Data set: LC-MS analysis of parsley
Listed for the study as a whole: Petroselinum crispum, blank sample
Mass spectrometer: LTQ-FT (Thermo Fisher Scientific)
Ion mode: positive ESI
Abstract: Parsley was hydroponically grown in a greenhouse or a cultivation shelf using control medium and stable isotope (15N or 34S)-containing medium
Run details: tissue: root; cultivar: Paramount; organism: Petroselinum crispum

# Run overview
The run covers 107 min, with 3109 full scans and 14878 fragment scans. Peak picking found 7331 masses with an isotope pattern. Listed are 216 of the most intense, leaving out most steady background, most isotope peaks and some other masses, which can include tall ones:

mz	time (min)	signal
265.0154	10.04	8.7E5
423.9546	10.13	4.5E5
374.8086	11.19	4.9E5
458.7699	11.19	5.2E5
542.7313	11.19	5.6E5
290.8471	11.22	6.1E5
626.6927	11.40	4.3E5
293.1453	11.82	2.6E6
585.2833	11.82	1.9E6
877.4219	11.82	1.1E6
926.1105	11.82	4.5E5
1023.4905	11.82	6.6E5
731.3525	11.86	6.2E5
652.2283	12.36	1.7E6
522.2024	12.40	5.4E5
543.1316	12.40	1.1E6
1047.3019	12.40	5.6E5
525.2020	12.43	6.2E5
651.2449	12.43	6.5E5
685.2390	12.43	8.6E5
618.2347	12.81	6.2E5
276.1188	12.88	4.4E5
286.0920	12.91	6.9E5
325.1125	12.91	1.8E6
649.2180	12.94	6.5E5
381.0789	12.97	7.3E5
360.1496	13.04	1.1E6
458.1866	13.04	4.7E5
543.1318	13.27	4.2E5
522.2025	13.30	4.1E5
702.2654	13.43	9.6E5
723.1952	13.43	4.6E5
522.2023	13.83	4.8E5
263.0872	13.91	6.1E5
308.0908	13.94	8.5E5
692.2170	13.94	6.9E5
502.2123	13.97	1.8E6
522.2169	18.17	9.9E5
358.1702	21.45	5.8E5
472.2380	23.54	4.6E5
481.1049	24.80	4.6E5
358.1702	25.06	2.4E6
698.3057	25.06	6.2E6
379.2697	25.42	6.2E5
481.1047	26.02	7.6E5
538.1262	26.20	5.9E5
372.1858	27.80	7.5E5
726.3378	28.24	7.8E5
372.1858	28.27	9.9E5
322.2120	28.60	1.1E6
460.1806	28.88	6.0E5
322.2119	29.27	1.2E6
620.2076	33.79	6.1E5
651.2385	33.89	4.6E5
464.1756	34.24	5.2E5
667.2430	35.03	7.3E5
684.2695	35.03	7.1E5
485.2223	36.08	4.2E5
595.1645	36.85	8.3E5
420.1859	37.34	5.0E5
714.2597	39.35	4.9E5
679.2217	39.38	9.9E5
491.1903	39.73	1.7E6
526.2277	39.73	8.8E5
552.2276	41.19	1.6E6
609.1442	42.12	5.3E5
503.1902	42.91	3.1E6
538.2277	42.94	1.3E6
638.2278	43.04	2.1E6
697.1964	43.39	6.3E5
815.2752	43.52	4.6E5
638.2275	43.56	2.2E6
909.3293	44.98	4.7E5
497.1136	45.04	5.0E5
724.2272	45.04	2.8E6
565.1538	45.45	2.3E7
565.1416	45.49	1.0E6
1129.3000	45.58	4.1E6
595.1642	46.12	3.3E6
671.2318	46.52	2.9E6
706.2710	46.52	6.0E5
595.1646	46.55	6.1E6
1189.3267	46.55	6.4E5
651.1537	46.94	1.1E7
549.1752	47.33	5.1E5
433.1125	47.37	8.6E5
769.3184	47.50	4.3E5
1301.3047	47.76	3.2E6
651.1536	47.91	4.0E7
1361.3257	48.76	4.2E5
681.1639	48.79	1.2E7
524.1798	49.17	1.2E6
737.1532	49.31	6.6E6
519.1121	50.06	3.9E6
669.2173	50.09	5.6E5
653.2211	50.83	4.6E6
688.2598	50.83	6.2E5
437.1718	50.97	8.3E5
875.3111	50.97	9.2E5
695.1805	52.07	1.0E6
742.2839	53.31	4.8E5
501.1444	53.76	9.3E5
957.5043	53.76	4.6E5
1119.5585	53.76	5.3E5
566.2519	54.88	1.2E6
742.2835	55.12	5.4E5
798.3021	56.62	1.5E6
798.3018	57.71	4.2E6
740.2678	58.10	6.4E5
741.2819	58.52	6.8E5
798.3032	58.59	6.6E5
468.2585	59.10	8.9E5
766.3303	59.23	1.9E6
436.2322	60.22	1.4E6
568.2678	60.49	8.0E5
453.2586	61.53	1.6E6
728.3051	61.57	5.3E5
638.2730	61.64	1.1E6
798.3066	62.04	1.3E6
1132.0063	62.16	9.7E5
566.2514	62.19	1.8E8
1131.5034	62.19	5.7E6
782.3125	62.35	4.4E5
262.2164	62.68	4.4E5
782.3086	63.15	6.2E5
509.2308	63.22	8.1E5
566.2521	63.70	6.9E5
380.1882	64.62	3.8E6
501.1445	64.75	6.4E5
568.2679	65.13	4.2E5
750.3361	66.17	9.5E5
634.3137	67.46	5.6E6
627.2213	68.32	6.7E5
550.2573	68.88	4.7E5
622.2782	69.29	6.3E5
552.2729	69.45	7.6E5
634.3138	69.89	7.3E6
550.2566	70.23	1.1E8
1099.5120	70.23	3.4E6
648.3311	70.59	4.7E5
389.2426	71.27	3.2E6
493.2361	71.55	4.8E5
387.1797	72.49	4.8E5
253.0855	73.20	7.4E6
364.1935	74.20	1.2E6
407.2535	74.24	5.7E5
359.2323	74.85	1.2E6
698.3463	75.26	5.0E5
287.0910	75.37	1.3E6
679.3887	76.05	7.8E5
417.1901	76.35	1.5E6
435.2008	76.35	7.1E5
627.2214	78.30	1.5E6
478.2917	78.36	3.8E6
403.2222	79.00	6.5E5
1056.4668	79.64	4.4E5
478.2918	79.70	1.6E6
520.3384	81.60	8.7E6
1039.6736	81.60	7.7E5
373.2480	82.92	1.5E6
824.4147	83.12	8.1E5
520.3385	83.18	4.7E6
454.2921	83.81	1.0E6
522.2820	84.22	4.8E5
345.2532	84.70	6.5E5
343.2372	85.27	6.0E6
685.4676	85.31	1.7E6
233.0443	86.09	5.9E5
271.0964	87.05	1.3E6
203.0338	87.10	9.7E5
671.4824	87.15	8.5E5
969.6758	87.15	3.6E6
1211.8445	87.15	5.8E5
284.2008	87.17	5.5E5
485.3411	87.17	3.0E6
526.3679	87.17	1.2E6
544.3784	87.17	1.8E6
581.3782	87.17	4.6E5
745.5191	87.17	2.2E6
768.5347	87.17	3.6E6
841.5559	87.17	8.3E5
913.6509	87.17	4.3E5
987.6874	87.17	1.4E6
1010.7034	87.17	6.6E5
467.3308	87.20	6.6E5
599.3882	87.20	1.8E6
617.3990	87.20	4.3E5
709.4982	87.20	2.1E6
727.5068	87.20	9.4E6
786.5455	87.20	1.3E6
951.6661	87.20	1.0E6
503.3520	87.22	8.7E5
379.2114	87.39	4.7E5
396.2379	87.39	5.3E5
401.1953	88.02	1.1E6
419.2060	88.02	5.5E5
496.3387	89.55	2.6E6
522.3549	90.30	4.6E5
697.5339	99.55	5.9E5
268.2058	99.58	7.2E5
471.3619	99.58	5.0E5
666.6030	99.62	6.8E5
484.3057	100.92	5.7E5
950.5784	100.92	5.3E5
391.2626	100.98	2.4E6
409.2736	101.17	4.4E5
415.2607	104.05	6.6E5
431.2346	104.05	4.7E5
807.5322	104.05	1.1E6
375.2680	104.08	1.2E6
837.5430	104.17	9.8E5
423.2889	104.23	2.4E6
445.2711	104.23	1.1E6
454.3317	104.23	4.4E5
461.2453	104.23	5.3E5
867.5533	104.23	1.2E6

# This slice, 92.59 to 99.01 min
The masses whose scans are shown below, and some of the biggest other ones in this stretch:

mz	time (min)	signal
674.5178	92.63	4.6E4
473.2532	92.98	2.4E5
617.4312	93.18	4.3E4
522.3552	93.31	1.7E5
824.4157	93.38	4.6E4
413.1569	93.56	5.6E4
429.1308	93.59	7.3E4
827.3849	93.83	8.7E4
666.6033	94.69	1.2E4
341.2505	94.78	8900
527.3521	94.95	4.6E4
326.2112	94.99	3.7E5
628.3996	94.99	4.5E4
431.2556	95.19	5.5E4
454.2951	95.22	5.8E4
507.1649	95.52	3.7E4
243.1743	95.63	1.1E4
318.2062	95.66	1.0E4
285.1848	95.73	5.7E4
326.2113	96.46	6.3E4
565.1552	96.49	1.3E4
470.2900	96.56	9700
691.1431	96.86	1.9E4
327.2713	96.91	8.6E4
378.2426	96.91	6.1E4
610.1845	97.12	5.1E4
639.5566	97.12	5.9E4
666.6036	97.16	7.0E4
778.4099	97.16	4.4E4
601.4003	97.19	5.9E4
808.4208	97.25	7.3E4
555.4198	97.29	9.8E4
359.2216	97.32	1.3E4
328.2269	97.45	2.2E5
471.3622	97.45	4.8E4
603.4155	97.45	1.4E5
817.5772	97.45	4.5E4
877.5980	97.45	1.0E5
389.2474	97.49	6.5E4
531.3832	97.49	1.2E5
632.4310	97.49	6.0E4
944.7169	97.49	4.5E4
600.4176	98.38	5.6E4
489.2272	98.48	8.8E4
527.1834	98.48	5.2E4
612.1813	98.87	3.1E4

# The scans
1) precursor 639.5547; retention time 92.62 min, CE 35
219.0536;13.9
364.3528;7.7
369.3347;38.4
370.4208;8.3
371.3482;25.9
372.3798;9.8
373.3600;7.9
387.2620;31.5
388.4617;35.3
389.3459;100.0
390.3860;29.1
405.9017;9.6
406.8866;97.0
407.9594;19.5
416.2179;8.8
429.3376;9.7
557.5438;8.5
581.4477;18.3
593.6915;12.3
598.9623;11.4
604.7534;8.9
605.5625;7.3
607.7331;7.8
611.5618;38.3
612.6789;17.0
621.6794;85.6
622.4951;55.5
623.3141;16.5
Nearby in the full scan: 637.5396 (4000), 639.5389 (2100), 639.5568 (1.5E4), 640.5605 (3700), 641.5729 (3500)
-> Losses from the precursor: CO to 611.5618. Ion formula probably C39H75O6+. This scan alone may not settle the call. Much of the strong signal is not assigned to this ion.

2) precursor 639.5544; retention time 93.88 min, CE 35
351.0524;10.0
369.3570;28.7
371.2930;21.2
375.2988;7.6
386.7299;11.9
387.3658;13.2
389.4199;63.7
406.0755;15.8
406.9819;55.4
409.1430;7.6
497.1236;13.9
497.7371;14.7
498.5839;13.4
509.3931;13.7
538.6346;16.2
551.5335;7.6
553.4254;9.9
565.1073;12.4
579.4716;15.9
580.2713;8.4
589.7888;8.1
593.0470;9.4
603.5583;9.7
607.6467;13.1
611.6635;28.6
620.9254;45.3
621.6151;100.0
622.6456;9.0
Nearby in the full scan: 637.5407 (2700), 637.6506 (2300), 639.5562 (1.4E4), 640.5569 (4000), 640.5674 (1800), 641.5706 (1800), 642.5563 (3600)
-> Ion formula probably C39H75O6+. This scan alone may not settle the call. Much of the strong signal is not assigned to this ion.

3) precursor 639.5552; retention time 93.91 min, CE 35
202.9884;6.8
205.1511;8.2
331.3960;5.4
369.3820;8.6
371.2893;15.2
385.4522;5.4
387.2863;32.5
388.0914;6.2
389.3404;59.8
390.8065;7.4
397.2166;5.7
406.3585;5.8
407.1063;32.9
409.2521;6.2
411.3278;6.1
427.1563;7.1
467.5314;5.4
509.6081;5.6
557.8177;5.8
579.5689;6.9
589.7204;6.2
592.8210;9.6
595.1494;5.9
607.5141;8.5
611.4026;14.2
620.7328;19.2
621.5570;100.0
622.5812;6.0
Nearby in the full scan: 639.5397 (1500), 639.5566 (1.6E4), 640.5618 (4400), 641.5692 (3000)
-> Ion formula probably C39H75O6+. This scan alone may not settle the call. Much of the strong signal is not assigned to this ion.

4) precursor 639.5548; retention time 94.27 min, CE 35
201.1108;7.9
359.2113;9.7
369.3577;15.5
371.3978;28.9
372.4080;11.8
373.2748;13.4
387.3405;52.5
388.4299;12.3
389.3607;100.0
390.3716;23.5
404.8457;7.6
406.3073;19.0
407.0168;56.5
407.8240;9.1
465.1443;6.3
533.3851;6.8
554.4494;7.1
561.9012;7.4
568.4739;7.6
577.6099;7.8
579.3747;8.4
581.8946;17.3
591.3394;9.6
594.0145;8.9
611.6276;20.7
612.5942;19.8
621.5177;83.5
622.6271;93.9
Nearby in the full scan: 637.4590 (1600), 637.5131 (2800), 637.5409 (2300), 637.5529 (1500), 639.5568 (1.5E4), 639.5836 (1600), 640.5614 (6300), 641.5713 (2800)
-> Ion formula probably C39H75O6+. Much of the strong signal is not assigned to this ion.

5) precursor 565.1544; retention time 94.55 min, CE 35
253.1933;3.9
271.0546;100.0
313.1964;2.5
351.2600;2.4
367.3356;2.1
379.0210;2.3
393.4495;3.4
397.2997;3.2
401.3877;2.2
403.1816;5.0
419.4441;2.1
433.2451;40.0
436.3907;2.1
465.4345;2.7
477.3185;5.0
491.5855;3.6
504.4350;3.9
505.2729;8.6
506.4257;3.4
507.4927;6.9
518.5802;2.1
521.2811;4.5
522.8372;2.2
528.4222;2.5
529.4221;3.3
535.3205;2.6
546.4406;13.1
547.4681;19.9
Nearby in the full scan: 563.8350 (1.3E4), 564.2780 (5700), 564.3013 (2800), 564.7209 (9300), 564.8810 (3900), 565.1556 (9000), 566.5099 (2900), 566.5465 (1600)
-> Ion formula probably C26H29O14+. (p = 0.85) The spectrum may be mixed.
Structure candidates for C26H28O14 [M+H]+, most likely first:
- Apiin, O=c1cc(-c2ccc(O)cc2)oc2cc(OC3OC(CO)C(O)C(O)C3OC3OCC(O)(CO)C3O)cc(O)c12: 0.24
- something else: 0.76

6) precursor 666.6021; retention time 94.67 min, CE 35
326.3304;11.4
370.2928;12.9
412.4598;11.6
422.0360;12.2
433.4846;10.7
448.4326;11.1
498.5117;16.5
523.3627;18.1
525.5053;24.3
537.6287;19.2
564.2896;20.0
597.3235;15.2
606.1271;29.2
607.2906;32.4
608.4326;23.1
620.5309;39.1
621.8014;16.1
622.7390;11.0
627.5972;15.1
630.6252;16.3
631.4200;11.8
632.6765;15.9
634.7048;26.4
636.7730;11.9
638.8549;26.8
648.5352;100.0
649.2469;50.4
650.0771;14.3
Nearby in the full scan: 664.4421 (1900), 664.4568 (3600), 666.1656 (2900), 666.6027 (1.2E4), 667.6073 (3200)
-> Ion formula probably C41H80NO5+. This scan alone may not settle the call. Much of the strong signal is not assigned to this ion.

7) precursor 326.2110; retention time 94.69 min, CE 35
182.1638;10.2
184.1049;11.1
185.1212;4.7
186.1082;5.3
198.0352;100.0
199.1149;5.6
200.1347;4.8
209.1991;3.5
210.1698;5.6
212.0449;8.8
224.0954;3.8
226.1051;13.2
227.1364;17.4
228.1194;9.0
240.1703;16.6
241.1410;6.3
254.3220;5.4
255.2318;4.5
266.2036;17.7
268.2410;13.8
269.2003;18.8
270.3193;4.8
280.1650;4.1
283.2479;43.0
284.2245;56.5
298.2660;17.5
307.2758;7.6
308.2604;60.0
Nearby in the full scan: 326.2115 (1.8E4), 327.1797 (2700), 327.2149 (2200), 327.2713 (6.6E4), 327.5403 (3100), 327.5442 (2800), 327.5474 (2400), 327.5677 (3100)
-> Ion formula probably C21H28NO2+. This scan alone may not settle the call. Much of the strong signal is not assigned to this ion.

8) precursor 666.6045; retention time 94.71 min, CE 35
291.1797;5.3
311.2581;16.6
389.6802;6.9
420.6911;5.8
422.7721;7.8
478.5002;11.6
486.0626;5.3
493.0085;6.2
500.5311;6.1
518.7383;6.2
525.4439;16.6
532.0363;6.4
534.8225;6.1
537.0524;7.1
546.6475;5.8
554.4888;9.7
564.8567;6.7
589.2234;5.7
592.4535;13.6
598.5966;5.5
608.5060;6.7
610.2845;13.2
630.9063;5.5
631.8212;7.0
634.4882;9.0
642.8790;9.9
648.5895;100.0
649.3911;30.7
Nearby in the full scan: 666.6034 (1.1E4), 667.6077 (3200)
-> Ion formula probably C41H80NO5+.

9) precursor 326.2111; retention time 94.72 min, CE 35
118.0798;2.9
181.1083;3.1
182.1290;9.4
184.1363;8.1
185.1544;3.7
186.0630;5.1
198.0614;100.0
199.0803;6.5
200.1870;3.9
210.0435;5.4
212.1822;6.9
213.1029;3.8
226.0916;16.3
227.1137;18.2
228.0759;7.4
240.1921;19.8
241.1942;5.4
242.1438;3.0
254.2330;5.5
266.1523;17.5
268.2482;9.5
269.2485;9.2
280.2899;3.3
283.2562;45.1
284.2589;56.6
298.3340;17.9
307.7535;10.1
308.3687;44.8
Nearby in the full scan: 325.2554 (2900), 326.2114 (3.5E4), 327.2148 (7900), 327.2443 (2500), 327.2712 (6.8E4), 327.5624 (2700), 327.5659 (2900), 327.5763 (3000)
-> Ion formula probably C21H28NO2+. This scan alone may not settle the call. Much of the strong signal is not assigned to this ion.

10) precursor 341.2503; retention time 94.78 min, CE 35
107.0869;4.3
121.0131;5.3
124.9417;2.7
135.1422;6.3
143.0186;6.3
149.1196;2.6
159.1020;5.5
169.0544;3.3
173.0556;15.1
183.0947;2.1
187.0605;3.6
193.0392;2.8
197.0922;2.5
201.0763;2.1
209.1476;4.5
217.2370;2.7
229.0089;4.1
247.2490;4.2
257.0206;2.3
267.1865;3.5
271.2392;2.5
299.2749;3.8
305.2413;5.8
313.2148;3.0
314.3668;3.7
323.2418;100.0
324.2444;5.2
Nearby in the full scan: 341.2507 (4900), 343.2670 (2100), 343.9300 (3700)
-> Not annotated.

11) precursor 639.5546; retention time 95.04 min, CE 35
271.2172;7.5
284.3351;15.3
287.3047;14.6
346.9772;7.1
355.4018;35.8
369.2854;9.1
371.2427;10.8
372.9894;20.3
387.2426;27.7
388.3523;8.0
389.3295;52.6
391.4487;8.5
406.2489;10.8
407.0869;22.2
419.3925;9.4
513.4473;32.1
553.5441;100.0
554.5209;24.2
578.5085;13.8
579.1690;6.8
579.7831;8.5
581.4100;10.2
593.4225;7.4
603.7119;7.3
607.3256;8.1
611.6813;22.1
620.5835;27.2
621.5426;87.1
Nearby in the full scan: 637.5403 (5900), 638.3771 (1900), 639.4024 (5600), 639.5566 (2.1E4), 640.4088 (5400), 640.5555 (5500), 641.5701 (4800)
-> Losses from the precursor: H2O to 621.5426. Fragment formulas: 621.5426 C39H73O5+, 371.2427 C20H35O6+. Ion formula probably C39H75O6+.

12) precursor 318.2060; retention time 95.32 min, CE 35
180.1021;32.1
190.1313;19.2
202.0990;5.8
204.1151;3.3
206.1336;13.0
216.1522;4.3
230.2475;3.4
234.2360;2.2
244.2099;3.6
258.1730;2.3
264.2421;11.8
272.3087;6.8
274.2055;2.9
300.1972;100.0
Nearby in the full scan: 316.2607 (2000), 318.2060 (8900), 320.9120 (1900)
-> Assigned product ions: 300.1972 C19H26NO2+, 180.1021 C10H14NO2+. Composition C19H28NO3+; not identified further. (p = 0.95).
Structure candidates for C19H27NO3 [M+H]+, most likely first:
- CC12C=CC(=O)NC1CCC1C2CCC2(C)C(C(=O)O)CCC12: 0.11
- something else: 0.89

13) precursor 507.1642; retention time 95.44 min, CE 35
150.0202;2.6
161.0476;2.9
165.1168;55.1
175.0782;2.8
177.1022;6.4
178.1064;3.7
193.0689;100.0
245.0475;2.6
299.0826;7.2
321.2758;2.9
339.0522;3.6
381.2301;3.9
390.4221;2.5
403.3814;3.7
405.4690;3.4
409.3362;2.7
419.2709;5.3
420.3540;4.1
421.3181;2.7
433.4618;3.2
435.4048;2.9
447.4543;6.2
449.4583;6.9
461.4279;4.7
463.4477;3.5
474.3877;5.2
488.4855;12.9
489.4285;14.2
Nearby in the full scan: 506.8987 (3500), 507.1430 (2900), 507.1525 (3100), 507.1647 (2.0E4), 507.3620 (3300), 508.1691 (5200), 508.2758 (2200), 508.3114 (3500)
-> Ranked ion formulas (unconfirmed): C27H25F2N4O2S+, score 0.13.

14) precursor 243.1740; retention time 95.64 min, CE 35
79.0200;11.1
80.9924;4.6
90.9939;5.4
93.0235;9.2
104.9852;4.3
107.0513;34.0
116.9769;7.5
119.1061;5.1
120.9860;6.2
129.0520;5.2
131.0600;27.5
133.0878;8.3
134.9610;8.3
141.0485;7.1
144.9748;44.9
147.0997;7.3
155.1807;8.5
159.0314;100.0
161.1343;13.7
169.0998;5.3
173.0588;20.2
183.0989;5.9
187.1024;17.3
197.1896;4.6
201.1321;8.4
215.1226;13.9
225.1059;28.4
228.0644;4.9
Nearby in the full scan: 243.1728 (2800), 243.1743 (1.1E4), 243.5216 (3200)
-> No annotation.

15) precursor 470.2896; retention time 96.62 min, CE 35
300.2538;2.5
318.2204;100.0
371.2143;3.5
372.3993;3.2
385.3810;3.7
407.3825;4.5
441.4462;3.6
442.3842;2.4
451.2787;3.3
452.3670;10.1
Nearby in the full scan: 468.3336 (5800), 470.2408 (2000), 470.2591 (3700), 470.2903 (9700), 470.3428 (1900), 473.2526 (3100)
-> Ranked ion formulas (unconfirmed): C28H40NO5+, score 0.09.

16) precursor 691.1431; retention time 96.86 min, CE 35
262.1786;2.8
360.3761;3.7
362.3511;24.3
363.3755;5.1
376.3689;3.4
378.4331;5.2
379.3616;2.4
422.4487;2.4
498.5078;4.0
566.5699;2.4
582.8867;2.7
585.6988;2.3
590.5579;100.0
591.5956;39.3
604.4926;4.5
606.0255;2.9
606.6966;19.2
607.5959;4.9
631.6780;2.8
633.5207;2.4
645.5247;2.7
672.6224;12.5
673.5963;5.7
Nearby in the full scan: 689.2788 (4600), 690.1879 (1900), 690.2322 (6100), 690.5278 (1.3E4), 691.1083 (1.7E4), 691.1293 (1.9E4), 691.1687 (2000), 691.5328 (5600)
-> Likely inorganic or metal-containing ion. (p = 0.65)

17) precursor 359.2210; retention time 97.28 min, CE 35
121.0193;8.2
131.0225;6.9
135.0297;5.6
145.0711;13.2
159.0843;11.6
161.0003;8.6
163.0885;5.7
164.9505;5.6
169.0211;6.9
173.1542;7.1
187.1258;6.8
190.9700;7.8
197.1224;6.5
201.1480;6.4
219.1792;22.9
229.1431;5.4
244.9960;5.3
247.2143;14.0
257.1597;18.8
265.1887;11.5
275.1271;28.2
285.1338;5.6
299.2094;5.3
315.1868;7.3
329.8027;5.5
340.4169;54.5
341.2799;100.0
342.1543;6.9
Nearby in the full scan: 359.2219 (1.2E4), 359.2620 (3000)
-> Fragments: 275.1271 C16H19O4+, 201.1480 C11H21O3+, 173.1542 C10H21O2+. Ion formula probably C22H31O4+. Much of the strong signal is not assigned to this ion.

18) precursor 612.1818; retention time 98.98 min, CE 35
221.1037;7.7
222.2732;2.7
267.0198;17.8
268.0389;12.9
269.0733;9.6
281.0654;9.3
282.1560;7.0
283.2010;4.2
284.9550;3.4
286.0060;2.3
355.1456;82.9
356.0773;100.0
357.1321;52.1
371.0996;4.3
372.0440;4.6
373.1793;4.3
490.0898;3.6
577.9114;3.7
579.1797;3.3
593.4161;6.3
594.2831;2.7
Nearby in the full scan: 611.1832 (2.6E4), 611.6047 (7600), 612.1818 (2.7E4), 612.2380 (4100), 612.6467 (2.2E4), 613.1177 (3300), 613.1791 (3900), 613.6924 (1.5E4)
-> Ranked ion formulas (unconfirmed): C29H30N3O12+, score 0.16. The spectrum may be mixed.

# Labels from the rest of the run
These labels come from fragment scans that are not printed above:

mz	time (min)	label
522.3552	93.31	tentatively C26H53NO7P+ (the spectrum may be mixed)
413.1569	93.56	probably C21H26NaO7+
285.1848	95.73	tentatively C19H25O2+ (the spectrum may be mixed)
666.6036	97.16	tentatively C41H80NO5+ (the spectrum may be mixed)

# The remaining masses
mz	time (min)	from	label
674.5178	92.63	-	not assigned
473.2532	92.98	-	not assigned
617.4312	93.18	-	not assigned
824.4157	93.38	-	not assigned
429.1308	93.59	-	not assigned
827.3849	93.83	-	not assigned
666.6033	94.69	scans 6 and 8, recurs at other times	tentatively C41H80NO5+ (the spectrum may be mixed) (perhaps background, or a peak's tail)
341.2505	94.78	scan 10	not assigned
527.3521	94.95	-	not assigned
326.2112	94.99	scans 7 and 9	tentatively C21H28NO2+ (the spectrum may be mixed)
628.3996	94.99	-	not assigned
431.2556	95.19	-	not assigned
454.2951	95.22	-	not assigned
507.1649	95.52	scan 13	not assigned
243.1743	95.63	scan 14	not assigned
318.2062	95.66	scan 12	C19H28NO3+
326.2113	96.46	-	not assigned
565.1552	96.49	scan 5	tentatively C26H29O14+ (the spectrum may be mixed)
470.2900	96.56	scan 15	not assigned
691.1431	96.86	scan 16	probably an inorganic or metal-containing ion
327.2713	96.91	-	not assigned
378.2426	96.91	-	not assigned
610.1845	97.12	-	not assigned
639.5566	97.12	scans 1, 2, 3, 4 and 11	tentatively C39H75O6+ (the spectrum may be mixed)
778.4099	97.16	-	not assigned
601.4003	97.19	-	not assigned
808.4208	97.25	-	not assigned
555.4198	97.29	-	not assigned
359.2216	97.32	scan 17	tentatively C22H31O4+ (the spectrum may be mixed)
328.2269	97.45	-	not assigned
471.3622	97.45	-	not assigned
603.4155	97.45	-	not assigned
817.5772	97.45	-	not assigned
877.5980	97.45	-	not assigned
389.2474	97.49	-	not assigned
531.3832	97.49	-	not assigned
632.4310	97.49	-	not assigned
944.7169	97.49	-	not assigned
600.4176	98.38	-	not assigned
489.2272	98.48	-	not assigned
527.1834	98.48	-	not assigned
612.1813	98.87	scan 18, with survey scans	probably an isotope peak of 610.1844